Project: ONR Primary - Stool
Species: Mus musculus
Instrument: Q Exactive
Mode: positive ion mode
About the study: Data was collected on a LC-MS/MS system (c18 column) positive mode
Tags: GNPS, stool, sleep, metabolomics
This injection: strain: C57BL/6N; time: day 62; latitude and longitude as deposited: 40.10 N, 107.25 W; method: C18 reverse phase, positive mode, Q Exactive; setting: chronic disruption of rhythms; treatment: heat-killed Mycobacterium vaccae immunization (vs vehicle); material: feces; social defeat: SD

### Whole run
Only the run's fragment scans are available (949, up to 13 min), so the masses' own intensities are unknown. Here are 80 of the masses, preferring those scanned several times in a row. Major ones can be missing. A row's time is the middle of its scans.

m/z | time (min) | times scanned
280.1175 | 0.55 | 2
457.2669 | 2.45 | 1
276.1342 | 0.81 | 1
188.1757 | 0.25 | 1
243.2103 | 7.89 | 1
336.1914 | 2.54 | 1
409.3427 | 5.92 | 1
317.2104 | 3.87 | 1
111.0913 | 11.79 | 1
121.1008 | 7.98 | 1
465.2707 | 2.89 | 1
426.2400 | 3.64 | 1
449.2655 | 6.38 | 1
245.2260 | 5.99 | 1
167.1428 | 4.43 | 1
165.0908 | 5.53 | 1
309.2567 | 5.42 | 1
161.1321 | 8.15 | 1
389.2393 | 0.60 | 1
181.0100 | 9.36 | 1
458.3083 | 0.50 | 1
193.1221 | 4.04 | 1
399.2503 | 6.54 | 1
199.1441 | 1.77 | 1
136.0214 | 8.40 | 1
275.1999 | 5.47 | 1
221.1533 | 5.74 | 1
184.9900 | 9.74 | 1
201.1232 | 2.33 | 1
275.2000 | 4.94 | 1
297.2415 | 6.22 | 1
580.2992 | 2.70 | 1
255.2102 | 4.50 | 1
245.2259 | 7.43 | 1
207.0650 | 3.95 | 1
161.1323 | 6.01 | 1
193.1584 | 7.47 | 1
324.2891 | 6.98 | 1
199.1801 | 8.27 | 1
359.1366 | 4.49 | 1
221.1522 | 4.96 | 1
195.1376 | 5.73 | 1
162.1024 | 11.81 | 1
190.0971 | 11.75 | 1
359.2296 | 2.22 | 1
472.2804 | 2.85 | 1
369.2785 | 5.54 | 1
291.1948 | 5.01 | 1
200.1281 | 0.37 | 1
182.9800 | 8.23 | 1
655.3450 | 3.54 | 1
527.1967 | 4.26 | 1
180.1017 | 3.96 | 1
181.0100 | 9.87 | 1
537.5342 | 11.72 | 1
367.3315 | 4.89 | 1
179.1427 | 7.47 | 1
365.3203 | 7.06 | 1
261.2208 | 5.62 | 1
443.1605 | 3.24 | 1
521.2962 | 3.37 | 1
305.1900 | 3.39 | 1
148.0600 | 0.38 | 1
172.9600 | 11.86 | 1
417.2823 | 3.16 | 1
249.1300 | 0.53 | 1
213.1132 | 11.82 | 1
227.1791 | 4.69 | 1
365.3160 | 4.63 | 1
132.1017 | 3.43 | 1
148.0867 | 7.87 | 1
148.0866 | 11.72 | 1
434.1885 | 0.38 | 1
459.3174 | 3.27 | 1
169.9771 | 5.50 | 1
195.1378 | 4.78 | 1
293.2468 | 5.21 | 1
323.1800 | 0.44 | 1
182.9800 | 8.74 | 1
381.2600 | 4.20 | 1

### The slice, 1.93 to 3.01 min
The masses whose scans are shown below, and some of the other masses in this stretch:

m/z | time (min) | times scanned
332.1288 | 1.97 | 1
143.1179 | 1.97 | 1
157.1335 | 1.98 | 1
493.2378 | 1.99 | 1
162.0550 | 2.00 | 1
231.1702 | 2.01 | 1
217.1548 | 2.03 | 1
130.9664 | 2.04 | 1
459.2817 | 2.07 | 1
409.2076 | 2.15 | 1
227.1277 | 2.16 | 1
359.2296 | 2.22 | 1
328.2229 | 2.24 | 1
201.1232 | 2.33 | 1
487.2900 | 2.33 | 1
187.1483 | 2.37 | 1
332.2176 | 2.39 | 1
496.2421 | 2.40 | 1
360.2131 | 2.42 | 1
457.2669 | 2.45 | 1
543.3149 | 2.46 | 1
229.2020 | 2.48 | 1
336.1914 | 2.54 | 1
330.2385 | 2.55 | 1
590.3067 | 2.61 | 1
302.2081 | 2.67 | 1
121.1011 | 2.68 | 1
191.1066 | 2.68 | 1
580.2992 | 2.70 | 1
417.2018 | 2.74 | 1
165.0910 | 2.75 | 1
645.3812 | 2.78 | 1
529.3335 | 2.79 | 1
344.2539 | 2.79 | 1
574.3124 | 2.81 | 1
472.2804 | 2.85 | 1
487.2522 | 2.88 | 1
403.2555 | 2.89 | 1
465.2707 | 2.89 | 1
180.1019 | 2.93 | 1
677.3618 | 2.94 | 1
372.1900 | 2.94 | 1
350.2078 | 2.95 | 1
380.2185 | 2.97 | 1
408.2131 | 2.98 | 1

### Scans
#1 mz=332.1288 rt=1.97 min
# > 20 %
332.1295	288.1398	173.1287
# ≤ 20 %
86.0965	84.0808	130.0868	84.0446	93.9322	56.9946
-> Best ion formula, uncertain: C16H23NNaO3S+. This ion alone may not settle the call. (p = 0.73).
Peaks:
56.9946: H2NaO2+
84.0446: C4H6NO+
84.0808: C5H10N+
86.0965: C5H12N+
130.0868: C6H12NO2+
288.1398: C15H23NNaOS+
332.1295: C16H23NNaO3S+ (precursor)

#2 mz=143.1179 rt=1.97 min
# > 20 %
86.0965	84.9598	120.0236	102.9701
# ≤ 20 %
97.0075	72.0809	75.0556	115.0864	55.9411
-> Likely formula C7H14N2O ([M+H]+, ion C7H15N2O+). Much of the strong signal is not assigned to this ion.

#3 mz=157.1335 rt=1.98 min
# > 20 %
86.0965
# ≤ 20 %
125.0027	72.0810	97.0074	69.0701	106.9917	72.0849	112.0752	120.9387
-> Likely formula C8H16N2O ([M+H]+, ion C8H17N2O+). (p = 0.75).
Peaks:
69.0701: C5H9+
72.0810: C4H10N+
86.0965: C5H12N+

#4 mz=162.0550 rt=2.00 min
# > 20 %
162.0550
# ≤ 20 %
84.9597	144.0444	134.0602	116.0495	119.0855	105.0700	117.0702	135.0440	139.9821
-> Likely formula C9H7NO2 ([M+H]+, ion C9H8NO2+). (p = 0.90).
Peaks:
116.0495: C8H6N+
134.0602: C8H8NO+
135.0440: C8H7O2+
144.0444: C9H6NO+
162.0550: C9H8NO2+ (precursor)

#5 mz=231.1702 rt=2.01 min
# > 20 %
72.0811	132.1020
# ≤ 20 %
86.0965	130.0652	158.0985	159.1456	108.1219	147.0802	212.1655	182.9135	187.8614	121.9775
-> Likely formula C11H22N2O3 ([M+H]+, ion C11H23N2O3+). (p = 0.93). Likely class: Carboxylic acids and derivatives. A better scan would help confirm this.
Peaks:
72.0811: C4H10N+
86.0965: C5H12N+
132.1020: C6H14NO2+
Ranked candidates for C11H22N2O3 [M+H]+:
Valylleucine, CC(C)CC(NC(=O)C(N)C(C)C)C(=O)O (16%)
ValylIsoleucine, CCC(C)C(NC(=O)C(N)C(C)C)C(=O)O (5%)
not listed (79%)

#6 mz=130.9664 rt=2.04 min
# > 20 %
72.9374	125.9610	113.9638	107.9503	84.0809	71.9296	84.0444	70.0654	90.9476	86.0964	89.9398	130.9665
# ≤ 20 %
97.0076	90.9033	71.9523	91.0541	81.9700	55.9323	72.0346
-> Probably not a sample metabolite as such: iron adduct ion, FeC2H5NO2+. (p = 0.97)

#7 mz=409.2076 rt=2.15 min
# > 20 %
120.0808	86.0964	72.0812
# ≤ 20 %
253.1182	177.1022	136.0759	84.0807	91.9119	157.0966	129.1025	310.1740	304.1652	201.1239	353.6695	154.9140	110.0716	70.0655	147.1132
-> [M+H]+ of C19H28N4O6; a weak lead is Asn-Tyr-Ile, CCC(C)C(NC(=O)C(Cc1ccc(O)cc1)NC(=O)C(N)CC(N)=O)C(=O)O or something close to it. (p = 0.51). Likely class: Polypeptides. A better scan would help confirm this.
Peaks:
72.0812: C4H10N+
84.0807: C5H10N+
86.0964: C5H12N+
120.0808: C8H10N+
136.0759: C8H10NO+
157.0966: C7H13N2O2+
177.1022: C10H13N2O+
253.1182: C12H17N2O4+

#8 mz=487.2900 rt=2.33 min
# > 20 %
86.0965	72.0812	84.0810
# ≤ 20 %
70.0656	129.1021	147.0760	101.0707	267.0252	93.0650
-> Low-mass fragments fit 147.0760 C5H11N2O3+, 129.1021 C6H13N2O+, 101.0707 C4H9N2O+, 86.0965 C5H12N+, 84.0810 C5H10N+, 72.0812 C4H10N+, 70.0656 C4H8N+. Possible markers: 86.0965 (leucine or isoleucine immonium), 84.0810 (lysine or pipecolate immonium).

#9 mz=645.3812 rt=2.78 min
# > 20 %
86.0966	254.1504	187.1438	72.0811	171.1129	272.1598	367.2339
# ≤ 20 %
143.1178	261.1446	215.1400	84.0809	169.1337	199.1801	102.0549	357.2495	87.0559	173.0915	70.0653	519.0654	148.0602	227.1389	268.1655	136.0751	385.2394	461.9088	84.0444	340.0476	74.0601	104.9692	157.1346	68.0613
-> Likely formula C29H52N6O10 ([M+H]+, ion C29H53N6O10+). (p = 0.75).
Peaks:
70.0653: C4H8N+
72.0811: C4H10N+
74.0601: C3H8NO+
84.0444: C4H6NO+
84.0809: C5H10N+
86.0966: C5H12N+
87.0559: C3H7N2O+
102.0549: C4H8NO2+
136.0751: C8H10NO+
143.1178: C7H15N2O+
148.0602: C5H10NO4+
169.1337: C9H17N2O+
171.1129: C8H15N2O2+
173.0915: C7H13N2O3+
187.1438: C9H19N2O2+
199.1801: C11H23N2O+
215.1400: C10H19N2O3+
227.1389: C11H19N2O3+
254.1504: C12H20N3O3+
261.1446: C11H21N2O5+
268.1655: C13H22N3O3+
272.1598: C12H22N3O4+
357.2495: C17H33N4O4+
385.2394: C13H33N6O7+

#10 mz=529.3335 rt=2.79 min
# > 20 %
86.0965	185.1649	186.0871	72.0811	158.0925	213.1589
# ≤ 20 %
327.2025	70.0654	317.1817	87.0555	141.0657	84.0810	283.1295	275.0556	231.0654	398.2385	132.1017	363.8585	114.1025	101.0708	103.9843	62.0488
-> Tentative formulas, best first: C24H45N6O7+, score 0.14. Low-mass fragments fit 158.0925 C6H12N3O2+, 141.0657 C6H9N2O2+, 87.0555 C3H7N2O+, 86.0965 C5H12N+, 84.0810 C5H10N+, 72.0811 C4H10N+, 70.0654 C4H8N+. Possible markers: 86.0965 (leucine or isoleucine immonium).

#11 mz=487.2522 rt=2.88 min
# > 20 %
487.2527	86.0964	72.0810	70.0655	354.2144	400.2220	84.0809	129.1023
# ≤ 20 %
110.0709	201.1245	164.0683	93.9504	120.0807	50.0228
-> Likely formula C23H36N4O6 ([M+Na]+, ion C23H36N4NaO6+). (p = 0.88). Likely class: Polypeptides. A better scan would help confirm this.
Peaks:
70.0655: C4H8N+
72.0810: C4H10N+
84.0809: C5H10N+
86.0964: C5H12N+
110.0709: C5H8N3+
120.0807: C8H10N+
129.1023: C6H13N2O+
164.0683: C7H11NNaO2+
201.1245: C12H18NaO+
354.2144: C19H29N3NaO2+
487.2527: C23H36N4NaO6+ (precursor)
Ranked candidates for C23H36N4O6 [M+Na]+:
CCC(C)C(N)C(=O)NC(C(=O)NC(Cc1ccccc1)C(=O)NC(CO)C(=O)O)C(C)C (in silico) (11%)
not listed (89%)

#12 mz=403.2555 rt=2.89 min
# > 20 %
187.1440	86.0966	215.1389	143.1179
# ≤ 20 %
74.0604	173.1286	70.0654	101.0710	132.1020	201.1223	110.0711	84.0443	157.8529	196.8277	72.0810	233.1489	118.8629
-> Best ion formula, uncertain: C18H35N4O6+. (p = 0.59).
Peaks:
70.0654: C4H8N+
72.0810: C4H10N+
74.0604: C3H8NO+
84.0443: C4H6NO+
86.0966: C5H12N+
101.0710: C4H9N2O+
110.0711: C5H8N3+
132.1020: C6H14NO2+
143.1179: C7H15N2O+
173.1286: C8H17N2O2+
187.1440: C9H19N2O2+
215.1389: C10H19N2O3+
233.1489: C10H21N2O4+

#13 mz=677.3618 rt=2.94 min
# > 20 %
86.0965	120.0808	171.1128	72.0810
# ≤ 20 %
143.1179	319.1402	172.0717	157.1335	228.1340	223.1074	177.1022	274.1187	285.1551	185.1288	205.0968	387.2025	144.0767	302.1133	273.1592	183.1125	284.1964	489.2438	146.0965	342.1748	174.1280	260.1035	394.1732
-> Low-mass fragments fit 172.0717 C6H10N3O3+, 171.1128 C8H15N2O2+, 157.1335 C8H17N2O+, 143.1179 C7H15N2O+, 120.0808 C8H10N+, 86.0965 C5H12N+, 72.0810 C4H10N+. Possible markers: 120.0808 (phenylalanine immonium), 86.0965 (leucine or isoleucine immonium).

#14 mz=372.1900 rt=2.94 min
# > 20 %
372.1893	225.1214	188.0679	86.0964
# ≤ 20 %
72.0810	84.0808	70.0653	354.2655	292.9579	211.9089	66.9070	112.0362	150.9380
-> Best ion formula, uncertain: C18H27N3NaO4+. This ion alone may not settle the call. (p = 0.53).
Peaks:
70.0653: C4H8N+
72.0810: C4H10N+
84.0808: C5H10N+
86.0964: C5H12N+
112.0362: C3H7NNaO2+
188.0679: C9H11NNaO2+
225.1214: C9H18N2NaO3+
372.1893: C18H27N3NaO4+ (precursor)

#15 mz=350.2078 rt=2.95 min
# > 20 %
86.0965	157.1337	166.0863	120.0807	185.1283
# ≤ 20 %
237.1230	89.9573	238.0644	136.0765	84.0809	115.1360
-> [M+H]+ of C18H27N3O4; probably Ile-Ala-Phe, CCC(C)C(N)C(=O)NC(C)C(=O)NC(Cc1ccccc1)C(=O)O or a near isomer. (p = 0.73).
Peaks:
86.0965: C5H12N+
120.0807: C8H10N+
157.1337: C8H17N2O+
166.0863: C9H12NO2+
185.1283: C9H17N2O2+
237.1230: C12H17N2O3+

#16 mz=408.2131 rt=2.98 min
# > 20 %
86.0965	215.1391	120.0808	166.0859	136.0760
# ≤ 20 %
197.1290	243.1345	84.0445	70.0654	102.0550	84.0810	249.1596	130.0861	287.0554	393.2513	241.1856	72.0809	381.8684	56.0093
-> [M+H]+ of C20H29N3O6; a weak lead is Glu-Ile-Phe, CCC(C)C(NC(=O)C(N)CCC(=O)O)C(=O)NC(Cc1ccccc1)C(=O)O or something close to it. (p = 0.53). Likely class: Polypeptides.
Peaks:
70.0654: C4H8N+
84.0445: C4H6NO+
84.0810: C5H10N+
86.0965: C5H12N+
102.0550: C4H8NO2+
120.0808: C8H10N+
130.0861: C6H12NO2+
136.0760: C8H10NO+
166.0859: C9H12NO2+
197.1290: C10H17N2O2+
215.1391: C10H19N2O3+
243.1345: C11H19N2O4+
249.1596: C14H21N2O2+

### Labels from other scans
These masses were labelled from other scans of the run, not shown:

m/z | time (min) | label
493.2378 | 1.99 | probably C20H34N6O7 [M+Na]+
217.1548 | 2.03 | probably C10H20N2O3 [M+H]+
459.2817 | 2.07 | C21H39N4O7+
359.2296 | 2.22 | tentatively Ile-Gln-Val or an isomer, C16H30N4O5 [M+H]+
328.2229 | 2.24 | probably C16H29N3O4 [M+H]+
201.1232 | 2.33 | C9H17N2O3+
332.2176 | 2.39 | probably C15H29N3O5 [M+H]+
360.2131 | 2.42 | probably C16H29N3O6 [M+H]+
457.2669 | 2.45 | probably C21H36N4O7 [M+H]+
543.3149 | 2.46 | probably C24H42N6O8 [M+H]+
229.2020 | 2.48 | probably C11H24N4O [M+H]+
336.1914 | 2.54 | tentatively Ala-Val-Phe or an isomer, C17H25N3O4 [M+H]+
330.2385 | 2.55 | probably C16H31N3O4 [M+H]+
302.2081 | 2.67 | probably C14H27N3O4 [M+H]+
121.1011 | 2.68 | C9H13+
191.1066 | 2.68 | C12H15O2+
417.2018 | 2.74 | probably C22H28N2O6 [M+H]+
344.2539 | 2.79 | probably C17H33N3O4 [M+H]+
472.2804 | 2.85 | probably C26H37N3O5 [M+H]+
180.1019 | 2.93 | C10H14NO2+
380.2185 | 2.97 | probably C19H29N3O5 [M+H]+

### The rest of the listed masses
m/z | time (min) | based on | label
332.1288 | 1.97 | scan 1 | tentatively C16H23NNaO3S+
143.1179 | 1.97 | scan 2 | probably C7H14N2O [M+H]+ (the spectrum may be mixed)
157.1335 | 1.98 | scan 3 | probably C8H16N2O [M+H]+
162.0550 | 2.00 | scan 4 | probably C9H7NO2 [M+H]+
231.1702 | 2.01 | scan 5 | probably C11H22N2O3 [M+H]+
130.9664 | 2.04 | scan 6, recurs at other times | probably an iron adduct ion (perhaps background, or a peak's tail)
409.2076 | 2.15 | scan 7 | tentatively Asn-Tyr-Ile or an isomer, C19H28N4O6 [M+H]+
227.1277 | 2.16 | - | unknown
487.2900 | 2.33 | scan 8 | unknown
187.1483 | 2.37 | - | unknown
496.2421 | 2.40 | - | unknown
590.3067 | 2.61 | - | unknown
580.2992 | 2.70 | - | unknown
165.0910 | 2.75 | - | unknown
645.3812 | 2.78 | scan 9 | probably C29H52N6O10 [M+H]+
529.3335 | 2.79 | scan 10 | unknown
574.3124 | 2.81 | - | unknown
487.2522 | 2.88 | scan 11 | probably C23H36N4O6 [M+Na]+
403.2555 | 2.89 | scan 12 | tentatively C18H35N4O6+
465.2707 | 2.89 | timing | probably [M+H]+ of the molecule that gives 487.2522 (C23H36N4O6)
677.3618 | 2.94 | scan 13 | unknown
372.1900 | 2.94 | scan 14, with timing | probably [M+Na]+ of the molecule that gives 350.2078 (likely Ile-Ala-Phe or an isomer)
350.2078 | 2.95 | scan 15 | likely Ile-Ala-Phe or an isomer, C18H27N3O4 [M+H]+
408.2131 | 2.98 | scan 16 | tentatively Glu-Ile-Phe or an isomer, C20H29N3O6 [M+H]+

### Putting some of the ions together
- At 2.88 min, 2 masses probably come from one molecule, C23H36N4O6: 487.2522 [M+Na]+ and 465.2707 [M+H]+.
- At 2.95 min, 2 masses probably come from one molecule, likely Ile-Ala-Phe or an isomer (C18H27N3O4): 350.2078 [M+H]+ and 372.1900 [M+Na]+.